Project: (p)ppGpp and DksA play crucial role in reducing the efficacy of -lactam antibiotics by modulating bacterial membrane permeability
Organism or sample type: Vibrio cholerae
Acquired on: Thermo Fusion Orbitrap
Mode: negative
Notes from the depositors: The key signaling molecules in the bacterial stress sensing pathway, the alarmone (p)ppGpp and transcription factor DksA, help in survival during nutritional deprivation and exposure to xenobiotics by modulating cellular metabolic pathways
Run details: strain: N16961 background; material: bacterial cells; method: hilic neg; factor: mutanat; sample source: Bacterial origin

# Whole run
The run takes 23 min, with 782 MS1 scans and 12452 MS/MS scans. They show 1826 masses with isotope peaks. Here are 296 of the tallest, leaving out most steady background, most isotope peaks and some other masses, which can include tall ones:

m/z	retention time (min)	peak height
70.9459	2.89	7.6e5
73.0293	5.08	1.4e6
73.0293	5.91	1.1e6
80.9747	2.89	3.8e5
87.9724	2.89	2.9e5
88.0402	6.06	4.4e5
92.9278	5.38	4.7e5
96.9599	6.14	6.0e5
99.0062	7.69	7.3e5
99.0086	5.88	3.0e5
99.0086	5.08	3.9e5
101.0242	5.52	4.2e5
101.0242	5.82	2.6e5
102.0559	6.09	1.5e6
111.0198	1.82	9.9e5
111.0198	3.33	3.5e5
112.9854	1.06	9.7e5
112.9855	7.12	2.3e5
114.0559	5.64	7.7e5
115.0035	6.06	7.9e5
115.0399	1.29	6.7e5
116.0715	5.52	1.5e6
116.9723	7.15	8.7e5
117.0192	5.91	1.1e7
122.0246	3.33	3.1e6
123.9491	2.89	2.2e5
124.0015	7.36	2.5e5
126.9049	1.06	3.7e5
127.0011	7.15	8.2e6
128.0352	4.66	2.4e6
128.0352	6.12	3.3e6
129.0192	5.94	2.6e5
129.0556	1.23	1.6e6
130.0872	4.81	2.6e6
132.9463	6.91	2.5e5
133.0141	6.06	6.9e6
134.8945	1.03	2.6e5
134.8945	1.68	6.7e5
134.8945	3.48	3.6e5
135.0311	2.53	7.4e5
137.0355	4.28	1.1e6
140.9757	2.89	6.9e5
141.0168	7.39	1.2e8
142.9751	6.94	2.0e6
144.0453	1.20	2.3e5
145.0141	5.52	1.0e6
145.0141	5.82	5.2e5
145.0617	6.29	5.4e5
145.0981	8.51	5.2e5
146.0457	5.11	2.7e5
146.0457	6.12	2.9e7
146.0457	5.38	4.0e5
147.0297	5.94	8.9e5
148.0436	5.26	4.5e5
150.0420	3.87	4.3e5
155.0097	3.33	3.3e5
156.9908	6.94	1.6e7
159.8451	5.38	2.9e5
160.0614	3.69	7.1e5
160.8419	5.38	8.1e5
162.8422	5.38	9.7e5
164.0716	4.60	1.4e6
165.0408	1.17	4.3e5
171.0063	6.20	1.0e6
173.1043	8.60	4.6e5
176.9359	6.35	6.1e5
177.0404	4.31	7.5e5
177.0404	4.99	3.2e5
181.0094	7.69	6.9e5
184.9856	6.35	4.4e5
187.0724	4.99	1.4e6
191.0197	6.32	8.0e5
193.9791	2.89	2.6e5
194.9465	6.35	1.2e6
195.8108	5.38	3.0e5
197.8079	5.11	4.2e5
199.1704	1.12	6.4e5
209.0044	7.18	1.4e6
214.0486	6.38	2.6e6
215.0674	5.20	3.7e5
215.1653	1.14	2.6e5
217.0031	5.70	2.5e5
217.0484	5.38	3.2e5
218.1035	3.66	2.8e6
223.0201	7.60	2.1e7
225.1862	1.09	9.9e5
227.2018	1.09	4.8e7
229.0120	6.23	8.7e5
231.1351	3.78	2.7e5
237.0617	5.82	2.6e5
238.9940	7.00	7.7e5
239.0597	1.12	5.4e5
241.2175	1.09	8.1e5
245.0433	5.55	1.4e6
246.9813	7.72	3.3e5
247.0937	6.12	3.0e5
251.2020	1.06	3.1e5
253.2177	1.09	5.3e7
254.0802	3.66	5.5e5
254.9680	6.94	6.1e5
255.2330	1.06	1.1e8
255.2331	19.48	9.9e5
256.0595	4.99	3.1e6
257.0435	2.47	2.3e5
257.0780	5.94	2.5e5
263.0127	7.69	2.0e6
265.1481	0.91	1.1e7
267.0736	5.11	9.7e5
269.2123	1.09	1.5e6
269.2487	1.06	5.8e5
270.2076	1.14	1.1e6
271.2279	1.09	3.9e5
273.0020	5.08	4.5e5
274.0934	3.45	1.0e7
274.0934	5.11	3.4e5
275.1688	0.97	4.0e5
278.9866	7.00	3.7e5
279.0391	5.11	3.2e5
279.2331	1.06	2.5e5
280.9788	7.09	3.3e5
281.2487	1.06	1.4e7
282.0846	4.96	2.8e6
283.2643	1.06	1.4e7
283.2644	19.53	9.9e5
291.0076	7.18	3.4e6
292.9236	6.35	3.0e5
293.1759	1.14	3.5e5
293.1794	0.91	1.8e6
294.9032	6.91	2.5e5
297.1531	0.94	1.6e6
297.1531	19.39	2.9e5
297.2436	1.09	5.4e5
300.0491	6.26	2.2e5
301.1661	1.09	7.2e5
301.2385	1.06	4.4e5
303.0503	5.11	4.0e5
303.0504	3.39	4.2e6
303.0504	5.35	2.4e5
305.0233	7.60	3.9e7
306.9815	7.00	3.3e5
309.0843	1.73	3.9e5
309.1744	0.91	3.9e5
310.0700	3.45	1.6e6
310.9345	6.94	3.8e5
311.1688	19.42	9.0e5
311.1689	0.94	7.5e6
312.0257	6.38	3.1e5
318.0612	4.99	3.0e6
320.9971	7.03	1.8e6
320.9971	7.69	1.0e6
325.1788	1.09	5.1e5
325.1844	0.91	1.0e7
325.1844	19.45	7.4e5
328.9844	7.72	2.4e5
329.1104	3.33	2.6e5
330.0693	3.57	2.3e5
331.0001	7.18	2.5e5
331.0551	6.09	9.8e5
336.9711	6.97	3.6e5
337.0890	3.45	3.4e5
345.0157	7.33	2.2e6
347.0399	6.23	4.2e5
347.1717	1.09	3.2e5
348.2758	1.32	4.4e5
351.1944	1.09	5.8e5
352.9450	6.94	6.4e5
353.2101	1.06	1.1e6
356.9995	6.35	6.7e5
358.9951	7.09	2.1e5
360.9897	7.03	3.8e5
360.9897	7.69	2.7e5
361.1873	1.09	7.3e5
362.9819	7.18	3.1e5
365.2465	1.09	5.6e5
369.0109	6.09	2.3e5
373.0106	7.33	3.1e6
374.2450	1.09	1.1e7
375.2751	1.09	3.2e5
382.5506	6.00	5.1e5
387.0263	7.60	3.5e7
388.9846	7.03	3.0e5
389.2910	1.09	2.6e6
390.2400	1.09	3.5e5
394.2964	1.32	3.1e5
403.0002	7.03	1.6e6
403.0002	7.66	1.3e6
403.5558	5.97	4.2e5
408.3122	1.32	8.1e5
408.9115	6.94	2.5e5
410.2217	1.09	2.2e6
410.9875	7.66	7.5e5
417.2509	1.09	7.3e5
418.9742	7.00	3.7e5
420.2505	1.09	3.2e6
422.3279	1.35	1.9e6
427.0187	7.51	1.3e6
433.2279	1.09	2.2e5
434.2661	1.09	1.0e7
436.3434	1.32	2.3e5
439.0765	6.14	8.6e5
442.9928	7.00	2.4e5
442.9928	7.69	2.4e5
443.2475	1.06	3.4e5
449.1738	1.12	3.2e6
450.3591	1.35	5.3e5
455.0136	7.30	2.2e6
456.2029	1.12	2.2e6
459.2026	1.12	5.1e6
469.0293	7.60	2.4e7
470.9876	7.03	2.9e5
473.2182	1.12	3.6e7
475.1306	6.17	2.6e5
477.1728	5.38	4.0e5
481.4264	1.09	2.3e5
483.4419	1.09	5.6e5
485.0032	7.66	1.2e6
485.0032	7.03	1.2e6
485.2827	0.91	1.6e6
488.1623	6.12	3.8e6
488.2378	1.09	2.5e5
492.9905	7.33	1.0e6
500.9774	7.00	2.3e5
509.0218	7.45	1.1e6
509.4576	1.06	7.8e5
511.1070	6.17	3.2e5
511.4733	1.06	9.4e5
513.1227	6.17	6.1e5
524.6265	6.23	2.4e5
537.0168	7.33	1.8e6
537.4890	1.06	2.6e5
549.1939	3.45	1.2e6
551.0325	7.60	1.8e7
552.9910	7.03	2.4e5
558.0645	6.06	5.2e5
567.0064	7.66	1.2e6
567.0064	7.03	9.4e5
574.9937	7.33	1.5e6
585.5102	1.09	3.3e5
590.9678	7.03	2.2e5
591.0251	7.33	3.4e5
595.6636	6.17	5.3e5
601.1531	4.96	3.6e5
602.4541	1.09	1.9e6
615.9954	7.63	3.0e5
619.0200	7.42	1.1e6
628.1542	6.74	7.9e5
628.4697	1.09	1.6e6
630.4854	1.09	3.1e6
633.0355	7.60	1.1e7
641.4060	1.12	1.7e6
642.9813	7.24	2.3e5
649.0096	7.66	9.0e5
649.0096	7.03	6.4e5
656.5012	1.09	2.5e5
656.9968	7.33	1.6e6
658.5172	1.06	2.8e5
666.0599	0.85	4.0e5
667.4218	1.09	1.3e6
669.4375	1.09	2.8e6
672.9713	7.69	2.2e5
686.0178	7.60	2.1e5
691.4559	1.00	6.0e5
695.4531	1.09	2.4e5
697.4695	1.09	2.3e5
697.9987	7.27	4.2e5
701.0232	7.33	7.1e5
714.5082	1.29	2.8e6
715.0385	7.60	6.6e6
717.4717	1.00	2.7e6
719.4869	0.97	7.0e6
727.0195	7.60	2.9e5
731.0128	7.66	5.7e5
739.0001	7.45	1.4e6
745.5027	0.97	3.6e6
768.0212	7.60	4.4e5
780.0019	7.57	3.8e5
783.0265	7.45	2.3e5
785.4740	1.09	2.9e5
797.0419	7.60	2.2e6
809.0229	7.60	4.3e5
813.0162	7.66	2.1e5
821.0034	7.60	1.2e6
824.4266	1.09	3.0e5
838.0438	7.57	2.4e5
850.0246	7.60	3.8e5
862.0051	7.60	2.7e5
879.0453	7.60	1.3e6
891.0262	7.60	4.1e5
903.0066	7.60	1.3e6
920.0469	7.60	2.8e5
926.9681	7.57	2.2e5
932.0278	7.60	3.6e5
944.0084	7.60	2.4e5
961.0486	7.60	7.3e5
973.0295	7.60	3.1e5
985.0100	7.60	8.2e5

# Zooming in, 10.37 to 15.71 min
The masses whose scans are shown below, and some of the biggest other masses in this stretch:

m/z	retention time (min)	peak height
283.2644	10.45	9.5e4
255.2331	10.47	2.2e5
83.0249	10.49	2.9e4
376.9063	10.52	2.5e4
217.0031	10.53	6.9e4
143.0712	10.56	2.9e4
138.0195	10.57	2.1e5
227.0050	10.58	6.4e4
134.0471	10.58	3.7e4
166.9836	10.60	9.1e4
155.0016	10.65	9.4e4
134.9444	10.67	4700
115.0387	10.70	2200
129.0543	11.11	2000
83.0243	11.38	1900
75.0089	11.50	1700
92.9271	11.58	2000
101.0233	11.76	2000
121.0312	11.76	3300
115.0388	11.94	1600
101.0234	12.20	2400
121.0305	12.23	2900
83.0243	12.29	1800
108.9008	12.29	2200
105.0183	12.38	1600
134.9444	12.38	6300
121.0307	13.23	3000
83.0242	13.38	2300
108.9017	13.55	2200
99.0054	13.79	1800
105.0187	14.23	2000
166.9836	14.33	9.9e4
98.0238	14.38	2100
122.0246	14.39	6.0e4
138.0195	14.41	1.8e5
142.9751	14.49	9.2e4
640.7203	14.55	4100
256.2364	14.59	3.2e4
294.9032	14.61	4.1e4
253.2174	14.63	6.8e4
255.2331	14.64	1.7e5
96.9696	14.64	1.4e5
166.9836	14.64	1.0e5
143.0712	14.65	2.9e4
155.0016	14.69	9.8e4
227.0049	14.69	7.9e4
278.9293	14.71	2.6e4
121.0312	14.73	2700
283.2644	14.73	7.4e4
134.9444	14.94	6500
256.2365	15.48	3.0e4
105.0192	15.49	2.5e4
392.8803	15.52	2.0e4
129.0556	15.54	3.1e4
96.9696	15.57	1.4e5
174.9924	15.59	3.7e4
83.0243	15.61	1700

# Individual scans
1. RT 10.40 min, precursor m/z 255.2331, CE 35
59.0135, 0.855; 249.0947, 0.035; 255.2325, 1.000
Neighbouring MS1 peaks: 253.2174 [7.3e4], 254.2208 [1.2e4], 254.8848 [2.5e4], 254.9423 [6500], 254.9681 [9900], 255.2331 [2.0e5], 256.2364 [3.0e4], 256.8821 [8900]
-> Likely formula C16H32O2 ([M-H]-, ion C16H31O2-). Estimated probability 0.71.
Fragment ions:
- 255.2325 C16H31O2- (precursor)
- 59.0135 C2H3O2-
Ranked candidates for C16H32O2 [M-H]-:
- Tetradecyl acetate, CCCCCCCCCCCCCCOC(C)=O: 0.13
- something else: 0.87

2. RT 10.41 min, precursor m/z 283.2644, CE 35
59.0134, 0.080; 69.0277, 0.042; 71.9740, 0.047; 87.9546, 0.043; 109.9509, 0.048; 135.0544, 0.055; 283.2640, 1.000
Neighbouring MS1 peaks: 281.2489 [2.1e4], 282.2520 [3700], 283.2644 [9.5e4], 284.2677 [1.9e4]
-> Likely formula C18H36O2 ([M-H]-, ion C18H35O2-).

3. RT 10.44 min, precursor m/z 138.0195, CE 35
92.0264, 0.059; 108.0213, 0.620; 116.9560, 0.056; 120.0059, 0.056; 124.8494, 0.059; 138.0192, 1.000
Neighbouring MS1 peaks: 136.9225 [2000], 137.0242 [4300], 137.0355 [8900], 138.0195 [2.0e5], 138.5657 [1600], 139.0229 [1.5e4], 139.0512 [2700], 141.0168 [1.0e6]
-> Likely formula C6H5NO3 ([M-H]-, ion C6H4NO3-).

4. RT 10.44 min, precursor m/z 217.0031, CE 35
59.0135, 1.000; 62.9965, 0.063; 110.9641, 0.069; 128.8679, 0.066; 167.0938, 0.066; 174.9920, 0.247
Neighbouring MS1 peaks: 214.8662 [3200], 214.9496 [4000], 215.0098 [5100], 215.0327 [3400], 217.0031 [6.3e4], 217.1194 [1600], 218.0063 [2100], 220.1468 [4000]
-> Neutral losses: C2H2O to 174.9920. Formula candidates: C4H11O6P2- 0.27. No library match.

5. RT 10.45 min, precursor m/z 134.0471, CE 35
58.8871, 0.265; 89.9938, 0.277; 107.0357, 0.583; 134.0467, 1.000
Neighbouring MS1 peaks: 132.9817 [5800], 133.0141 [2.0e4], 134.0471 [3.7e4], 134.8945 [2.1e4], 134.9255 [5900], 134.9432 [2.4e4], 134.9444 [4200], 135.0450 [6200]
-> Best ion formula, uncertain: C5H4N5-. Estimated probability 0.89.
Fragment ions:
- 134.0467 C5H4N5- (precursor)
- 107.0357 C4H3N4-

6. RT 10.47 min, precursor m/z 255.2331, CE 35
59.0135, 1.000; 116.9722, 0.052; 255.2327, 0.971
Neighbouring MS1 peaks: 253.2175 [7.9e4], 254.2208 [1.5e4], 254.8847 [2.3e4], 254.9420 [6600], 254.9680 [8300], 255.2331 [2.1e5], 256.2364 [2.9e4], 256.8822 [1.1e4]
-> Likely formula C16H32O2 ([M-H]-, ion C16H31O2-). Estimated probability 0.79.
Fragment ions:
- 255.2327 C16H31O2- (precursor)
- 59.0135 C2H3O2-
Ranked candidates for C16H32O2 [M-H]-:
- Palmitic acid, CCCCCCCCCCCCCCCC(=O)O: 0.35
- Tetradecyl acetate, CCCCCCCCCCCCCCOC(C)=O: 0.11
- something else: 0.54

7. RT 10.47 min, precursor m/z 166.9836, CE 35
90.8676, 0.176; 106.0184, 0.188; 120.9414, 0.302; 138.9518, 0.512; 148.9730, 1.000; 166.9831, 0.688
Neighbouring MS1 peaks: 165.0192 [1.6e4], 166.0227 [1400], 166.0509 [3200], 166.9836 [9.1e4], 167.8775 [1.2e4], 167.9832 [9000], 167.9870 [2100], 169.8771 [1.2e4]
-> Likely inorganic or metal-containing ion. Estimated probability 0.65.

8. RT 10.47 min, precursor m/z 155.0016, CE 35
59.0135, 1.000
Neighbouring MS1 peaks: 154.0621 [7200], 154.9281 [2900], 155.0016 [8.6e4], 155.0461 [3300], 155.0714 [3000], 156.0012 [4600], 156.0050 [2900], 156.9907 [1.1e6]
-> Best ion formula, uncertain: C3H7O5S-. The call may need more than this one scan. Estimated probability 0.78.
Fragment ions:
- 59.0135 C2H3O2-
Ranked candidates for C3H8O5S [M-H]-:
- LLQ, O=S(=O)(O)CC(O)CO: 0.45
- 2,2-dihydroxypropane-1-sulfonic acid, CC(O)(O)CS(=O)(=O)O: 0.03
- something else: 0.52

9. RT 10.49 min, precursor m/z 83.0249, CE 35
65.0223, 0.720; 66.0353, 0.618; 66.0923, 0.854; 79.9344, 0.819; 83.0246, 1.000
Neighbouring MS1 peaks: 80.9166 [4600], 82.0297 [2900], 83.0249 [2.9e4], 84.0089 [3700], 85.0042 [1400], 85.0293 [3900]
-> Best ion formula, uncertain: C3H3N2O-. A better scan would help confirm this. Some main peaks are unassigned, so the spectrum may be mixed.

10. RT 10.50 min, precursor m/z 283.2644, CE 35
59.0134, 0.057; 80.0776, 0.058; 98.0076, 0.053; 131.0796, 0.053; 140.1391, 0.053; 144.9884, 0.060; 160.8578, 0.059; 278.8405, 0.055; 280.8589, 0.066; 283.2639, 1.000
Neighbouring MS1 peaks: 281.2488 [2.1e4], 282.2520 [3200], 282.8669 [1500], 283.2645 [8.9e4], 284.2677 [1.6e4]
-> Best ion formula, uncertain: C18H35O2-.

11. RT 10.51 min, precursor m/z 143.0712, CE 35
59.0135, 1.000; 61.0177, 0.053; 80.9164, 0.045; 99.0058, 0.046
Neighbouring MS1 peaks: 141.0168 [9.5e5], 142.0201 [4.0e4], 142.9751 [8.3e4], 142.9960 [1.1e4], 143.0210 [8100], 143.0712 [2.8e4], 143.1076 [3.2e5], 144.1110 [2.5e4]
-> Likely formula C7H12O3 ([M-H]-, ion C7H11O3-). Estimated probability 0.77. The spectrum may be mixed.
Fragment ions:
- 59.0135 C2H3O2-

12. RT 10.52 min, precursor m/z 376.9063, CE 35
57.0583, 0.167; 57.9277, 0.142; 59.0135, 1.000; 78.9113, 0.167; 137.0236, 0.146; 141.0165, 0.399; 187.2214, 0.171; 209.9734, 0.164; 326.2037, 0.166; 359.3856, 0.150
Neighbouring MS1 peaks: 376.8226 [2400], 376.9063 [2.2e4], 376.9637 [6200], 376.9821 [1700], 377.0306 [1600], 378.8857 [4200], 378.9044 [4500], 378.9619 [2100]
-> Formula: undetermined. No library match.

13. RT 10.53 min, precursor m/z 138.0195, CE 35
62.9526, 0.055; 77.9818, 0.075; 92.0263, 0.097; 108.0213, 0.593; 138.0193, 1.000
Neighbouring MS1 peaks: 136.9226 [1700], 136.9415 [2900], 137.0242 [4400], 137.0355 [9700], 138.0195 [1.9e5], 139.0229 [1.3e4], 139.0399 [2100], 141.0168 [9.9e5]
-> Likely formula C6H5NO3 ([M-H]-, ion C6H4NO3-).

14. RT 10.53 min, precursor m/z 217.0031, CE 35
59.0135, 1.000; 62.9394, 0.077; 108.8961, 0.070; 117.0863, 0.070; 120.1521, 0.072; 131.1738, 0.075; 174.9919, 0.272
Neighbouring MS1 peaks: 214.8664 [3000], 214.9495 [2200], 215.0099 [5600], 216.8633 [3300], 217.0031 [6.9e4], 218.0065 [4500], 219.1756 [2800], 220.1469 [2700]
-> Neutral losses: C2H2O to 174.9919. Formula candidates: C4H11O6P2- 0.19. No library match.

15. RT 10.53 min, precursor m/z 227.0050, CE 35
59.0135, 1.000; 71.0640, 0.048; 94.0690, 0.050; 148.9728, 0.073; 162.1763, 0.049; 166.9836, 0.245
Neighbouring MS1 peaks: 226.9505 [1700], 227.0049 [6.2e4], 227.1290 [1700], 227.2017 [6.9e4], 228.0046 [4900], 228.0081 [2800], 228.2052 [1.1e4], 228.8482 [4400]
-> Formula candidates: C6H11O5S2- 0.52; C8H8N2O2PS- 0.10. Top candidate: [M-H]- of C6H12O5S2. Under C6H11O5S2-: fragment formulas: 166.9836 C4H7O3S2-, 148.9728 C4H5O2S2-, 59.0135 C2H3O2-. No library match. The spectrum may be mixed.

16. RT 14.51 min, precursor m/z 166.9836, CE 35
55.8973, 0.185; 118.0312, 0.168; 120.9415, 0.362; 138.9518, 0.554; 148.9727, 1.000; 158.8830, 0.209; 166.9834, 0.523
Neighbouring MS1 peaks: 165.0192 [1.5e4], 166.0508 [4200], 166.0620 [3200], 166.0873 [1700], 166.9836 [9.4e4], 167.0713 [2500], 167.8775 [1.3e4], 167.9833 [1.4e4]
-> Likely inorganic or metal-containing ion. A better scan would help confirm this. Estimated probability 0.78.

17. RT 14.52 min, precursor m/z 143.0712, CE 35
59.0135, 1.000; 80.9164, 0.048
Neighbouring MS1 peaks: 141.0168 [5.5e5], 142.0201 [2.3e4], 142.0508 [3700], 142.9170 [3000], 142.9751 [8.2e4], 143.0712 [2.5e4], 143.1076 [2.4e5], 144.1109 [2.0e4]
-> Likely formula C7H12O3 ([M-H]-, ion C7H11O3-). Estimated probability 0.81. The spectrum may be mixed.
Fragment ions:
- 59.0135 C2H3O2-

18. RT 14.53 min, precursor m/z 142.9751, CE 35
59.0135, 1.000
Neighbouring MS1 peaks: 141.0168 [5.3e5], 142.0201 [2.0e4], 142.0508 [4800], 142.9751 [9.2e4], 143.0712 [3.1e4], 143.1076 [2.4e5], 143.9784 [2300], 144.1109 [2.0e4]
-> Best ion formula, uncertain: C2H4ClO5-. This ion alone may not settle the call. Estimated probability 0.74. The spectrum may be mixed.

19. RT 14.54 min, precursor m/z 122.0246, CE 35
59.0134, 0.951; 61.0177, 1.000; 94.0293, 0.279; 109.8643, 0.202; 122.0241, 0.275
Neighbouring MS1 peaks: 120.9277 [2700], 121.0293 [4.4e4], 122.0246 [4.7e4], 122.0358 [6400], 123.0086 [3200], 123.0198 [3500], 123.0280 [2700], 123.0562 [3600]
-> Composition C6H4NO2-; not identified further. A better scan would help confirm this.

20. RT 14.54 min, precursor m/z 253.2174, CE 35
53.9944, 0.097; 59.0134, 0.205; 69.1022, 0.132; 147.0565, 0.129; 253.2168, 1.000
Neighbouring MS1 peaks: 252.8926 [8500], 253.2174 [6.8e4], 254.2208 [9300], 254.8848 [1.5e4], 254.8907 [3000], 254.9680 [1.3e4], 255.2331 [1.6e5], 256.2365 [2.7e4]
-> Best ion formula, uncertain: C16H29O2-.

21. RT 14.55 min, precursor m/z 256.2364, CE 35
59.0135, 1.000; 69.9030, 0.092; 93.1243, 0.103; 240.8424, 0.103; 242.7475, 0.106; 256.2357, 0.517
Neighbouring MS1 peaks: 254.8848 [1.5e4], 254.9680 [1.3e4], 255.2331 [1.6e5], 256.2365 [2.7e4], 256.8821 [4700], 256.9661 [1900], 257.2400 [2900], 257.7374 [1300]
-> Likely formula C16H32O2 ([M-H]-, ion C16H31O2-). The selected precursor is its M+1 isotope peak. Estimated probability 0.89.

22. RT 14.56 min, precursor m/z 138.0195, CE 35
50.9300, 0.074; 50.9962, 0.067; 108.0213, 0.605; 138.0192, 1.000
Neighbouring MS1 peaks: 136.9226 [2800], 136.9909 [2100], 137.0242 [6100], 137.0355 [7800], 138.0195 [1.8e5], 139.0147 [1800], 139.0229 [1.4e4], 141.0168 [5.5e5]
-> Likely formula C6H5NO3 ([M-H]-, ion C6H4NO3-).

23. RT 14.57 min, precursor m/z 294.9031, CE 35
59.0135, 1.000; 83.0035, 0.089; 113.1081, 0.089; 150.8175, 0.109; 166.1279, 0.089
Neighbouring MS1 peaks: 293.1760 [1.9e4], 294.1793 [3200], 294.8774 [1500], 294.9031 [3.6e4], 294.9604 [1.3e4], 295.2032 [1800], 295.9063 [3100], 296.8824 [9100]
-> Probably not a sample metabolite as such: salt cluster ion, C4H6O8ClK2-. A better scan would help confirm this. Estimated probability 0.95.

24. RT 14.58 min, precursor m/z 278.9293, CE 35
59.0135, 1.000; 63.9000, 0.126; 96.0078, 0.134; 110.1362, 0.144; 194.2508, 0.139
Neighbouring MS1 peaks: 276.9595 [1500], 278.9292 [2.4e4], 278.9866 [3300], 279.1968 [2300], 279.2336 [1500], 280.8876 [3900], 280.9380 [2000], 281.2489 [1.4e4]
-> Probably not a sample metabolite as such: salt cluster ion, C4H6O8ClNaK-. A better scan would help confirm this. Estimated probability 0.94.

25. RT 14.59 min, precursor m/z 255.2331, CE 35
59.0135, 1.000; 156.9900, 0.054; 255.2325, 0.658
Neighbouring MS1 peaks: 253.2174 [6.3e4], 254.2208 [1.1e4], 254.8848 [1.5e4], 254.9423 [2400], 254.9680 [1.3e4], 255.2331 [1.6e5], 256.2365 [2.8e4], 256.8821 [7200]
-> Likely formula C16H32O2 ([M-H]-, ion C16H31O2-). A better scan would help confirm this. Estimated probability 0.71.
Fragment ions:
- 255.2325 C16H31O2- (precursor)
- 59.0135 C2H3O2-
Ranked candidates for C16H32O2 [M-H]-:
- Tetradecyl acetate, CCCCCCCCCCCCCCOC(C)=O: 0.11
- something else: 0.89

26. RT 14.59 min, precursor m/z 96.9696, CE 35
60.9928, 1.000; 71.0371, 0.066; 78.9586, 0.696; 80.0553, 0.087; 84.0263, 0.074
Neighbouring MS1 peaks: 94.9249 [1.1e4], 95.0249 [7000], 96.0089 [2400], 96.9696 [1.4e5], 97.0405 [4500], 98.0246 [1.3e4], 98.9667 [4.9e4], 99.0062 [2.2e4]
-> Likely formula CH3ClO3 ([M-H]-, ion CH2ClO3-). A better scan would help confirm this. Estimated probability 0.80.
Fragment ions:
- 78.9586 CClO2-
- 60.9928 CHO3-
Ranked candidates:
- chloromethanetriol, OC(O)(O)Cl as [M-H]-: 0.28
- Carbonic acid, O=C(O)O as [M+Cl]-: 0.06
- something else: 0.66

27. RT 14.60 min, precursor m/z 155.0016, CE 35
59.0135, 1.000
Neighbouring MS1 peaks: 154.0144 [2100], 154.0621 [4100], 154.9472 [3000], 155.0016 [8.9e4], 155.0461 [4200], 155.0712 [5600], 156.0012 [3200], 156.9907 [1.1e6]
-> Best ion formula, uncertain: C3H7O5S-. The call may need more than this one scan. Estimated probability 0.74.
Fragment ions:
- 59.0135 C2H3O2-
Ranked candidates for C3H8O5S [M-H]-:
- LLQ, O=S(=O)(O)CC(O)CO: 0.39
- something else: 0.61

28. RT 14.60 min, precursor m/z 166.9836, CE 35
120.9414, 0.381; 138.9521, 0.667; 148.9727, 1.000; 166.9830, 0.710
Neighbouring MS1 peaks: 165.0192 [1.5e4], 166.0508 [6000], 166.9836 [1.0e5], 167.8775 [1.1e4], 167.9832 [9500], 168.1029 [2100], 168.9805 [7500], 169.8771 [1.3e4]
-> Likely inorganic or metal-containing ion. A better scan would help confirm this. Estimated probability 0.78.

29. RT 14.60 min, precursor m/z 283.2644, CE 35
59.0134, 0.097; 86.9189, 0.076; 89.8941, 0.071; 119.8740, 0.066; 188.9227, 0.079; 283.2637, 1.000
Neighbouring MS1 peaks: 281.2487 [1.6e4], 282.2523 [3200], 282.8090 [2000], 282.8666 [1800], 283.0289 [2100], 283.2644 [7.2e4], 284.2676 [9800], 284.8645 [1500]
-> Composition C18H35O2-; not identified further.

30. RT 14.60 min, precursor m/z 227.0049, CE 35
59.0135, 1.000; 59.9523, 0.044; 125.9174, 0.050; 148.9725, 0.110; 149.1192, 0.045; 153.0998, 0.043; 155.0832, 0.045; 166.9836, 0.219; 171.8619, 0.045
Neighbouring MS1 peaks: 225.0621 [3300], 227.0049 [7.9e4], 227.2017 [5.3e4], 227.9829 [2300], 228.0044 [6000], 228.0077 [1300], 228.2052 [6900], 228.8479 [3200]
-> Neutral losses: C2H4O2 to 166.9836. Formula: undetermined. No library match.

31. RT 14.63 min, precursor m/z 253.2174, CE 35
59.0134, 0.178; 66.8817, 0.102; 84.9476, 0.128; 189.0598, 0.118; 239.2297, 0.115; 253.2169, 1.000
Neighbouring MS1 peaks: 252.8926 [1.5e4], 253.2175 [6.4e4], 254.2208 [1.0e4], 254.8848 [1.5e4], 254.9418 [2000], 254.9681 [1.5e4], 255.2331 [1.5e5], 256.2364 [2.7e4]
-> Best ion formula, uncertain: C16H29O2-.

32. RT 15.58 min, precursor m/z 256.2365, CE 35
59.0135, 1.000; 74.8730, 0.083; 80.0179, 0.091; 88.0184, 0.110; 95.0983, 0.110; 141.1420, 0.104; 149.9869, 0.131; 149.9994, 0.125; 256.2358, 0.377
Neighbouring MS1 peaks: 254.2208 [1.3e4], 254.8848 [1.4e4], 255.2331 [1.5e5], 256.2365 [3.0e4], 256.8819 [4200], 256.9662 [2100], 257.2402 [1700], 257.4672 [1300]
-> Composition C16H31O2-; not identified further. The selected precursor is its M+1 isotope peak. Estimated probability 0.98.

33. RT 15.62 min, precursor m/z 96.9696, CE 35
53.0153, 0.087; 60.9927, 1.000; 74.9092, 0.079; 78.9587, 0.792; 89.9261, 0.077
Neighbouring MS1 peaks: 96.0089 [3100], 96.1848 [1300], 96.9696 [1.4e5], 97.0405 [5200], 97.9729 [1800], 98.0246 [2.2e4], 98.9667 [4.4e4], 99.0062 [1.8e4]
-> Likely formula CH3ClO3 ([M-H]-, ion CH2ClO3-). A better scan would help confirm this. Estimated probability 0.79.
Fragment ions:
- 78.9587 CClO2-
- 60.9927 CHO3-
Ranked candidates:
- chloromethanetriol, OC(O)(O)Cl as [M-H]-: 0.23
- Carbonic acid, O=C(O)O as [M+Cl]-: 0.06
- something else: 0.71

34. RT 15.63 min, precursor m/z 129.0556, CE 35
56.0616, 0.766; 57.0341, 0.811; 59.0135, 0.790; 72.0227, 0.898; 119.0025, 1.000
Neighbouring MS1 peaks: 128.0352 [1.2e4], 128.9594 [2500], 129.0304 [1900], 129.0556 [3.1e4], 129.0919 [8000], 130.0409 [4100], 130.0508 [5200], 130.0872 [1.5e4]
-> Composition C6H9O3-; not identified further. A better scan would help confirm this.

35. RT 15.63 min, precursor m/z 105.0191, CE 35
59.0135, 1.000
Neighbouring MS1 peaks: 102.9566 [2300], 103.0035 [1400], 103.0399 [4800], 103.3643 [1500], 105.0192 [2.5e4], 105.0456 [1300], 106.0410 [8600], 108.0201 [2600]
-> Best ion formula, uncertain: C3H5O4-. Estimated probability 0.89.
Fragment ions:
- 59.0135 C2H3O2-

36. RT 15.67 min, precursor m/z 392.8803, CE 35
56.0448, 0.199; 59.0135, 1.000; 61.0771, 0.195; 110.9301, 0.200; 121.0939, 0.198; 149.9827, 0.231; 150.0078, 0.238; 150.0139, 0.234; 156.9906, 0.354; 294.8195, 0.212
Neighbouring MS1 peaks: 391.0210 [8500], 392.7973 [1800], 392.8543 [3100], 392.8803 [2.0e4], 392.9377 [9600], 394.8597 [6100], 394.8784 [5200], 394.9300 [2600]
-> Formula: undetermined. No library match.

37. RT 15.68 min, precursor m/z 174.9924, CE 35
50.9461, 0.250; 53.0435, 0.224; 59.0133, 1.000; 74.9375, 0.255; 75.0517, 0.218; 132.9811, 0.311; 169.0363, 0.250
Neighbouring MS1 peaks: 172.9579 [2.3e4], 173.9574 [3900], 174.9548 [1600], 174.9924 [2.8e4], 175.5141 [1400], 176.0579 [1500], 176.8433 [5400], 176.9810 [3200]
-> Neutral losses: C2H2O to 132.9811. Formula: undetermined. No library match.

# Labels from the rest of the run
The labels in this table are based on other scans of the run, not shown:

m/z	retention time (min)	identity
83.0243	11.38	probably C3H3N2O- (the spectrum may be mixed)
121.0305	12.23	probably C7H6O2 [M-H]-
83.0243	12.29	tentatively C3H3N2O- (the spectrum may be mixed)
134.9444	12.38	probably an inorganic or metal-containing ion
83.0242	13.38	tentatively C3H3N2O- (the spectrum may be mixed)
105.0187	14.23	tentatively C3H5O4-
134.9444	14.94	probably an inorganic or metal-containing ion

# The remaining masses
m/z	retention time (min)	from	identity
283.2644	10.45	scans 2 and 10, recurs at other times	probably C18H36O2 [M-H]- (perhaps background, or a peak's tail)
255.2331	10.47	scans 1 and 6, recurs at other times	probably C16H32O2 [M-H]- (perhaps background, or a peak's tail)
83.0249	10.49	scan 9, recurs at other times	tentatively C3H3N2O- (the spectrum may be mixed) (perhaps background, or a peak's tail)
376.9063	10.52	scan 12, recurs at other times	not assigned (perhaps background, or a peak's tail)
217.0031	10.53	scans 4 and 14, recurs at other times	not assigned (perhaps background, or a peak's tail)
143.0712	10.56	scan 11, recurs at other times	probably C7H12O3 [M-H]- (the spectrum may be mixed) (perhaps background, or a peak's tail)
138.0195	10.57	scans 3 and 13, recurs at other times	probably C6H5NO3 [M-H]- (perhaps background, or a peak's tail)
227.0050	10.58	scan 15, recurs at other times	not assigned (perhaps background, or a peak's tail)
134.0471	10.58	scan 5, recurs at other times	tentatively C5H4N5- (perhaps background, or a peak's tail)
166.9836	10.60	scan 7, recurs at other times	probably an inorganic or metal-containing ion (perhaps background, or a peak's tail)
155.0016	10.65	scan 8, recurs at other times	tentatively C3H7O5S- (perhaps background, or a peak's tail)
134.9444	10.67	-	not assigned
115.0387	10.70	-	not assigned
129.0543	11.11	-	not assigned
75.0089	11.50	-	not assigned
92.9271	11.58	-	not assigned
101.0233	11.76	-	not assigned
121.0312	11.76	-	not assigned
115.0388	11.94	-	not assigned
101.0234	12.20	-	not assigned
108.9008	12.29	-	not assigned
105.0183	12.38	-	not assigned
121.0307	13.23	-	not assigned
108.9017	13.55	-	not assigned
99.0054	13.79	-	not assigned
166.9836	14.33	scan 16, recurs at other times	probably an inorganic or metal-containing ion (perhaps background, or a peak's tail)
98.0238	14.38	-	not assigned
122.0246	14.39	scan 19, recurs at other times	probably C6H4NO2- (perhaps background, or a peak's tail)
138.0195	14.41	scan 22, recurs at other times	probably C6H5NO3 [M-H]- (perhaps background, or a peak's tail)
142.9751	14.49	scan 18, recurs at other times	tentatively C2H4ClO5- (the spectrum may be mixed) (perhaps background, or a peak's tail)
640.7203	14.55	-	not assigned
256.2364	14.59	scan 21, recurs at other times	perhaps an isotope peak of C16H31O2- (perhaps background, or a peak's tail)
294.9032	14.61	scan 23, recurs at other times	probably a salt cluster ion (perhaps background, or a peak's tail)
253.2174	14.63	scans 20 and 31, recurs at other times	tentatively C16H29O2- (perhaps background, or a peak's tail)
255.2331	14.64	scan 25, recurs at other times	probably C16H32O2 [M-H]- (perhaps background, or a peak's tail)
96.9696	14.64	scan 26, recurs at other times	probably CH3ClO3 [M-H]- (perhaps background, or a peak's tail)
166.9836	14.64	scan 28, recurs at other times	probably an inorganic or metal-containing ion (perhaps background, or a peak's tail)
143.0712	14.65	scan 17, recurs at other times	probably C7H12O3 [M-H]- (the spectrum may be mixed) (perhaps background, or a peak's tail)
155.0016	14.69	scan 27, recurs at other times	tentatively C3H7O5S- (perhaps background, or a peak's tail)
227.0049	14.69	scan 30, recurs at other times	not assigned (perhaps background, or a peak's tail)
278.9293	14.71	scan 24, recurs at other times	probably a salt cluster ion (perhaps background, or a peak's tail)
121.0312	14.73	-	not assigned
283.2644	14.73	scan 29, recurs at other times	probably C18H35O2- (perhaps background, or a peak's tail)
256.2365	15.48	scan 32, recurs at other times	perhaps an isotope peak of C16H31O2- (perhaps background, or a peak's tail)
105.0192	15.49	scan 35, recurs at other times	tentatively C3H5O4- (perhaps background, or a peak's tail)
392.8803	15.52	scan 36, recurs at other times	not assigned (perhaps background, or a peak's tail)
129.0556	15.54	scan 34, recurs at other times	probably C6H9O3- (perhaps background, or a peak's tail)
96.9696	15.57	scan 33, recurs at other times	probably CH3ClO3 [M-H]- (perhaps background, or a peak's tail)
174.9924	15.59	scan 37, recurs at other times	not assigned (perhaps background, or a peak's tail)
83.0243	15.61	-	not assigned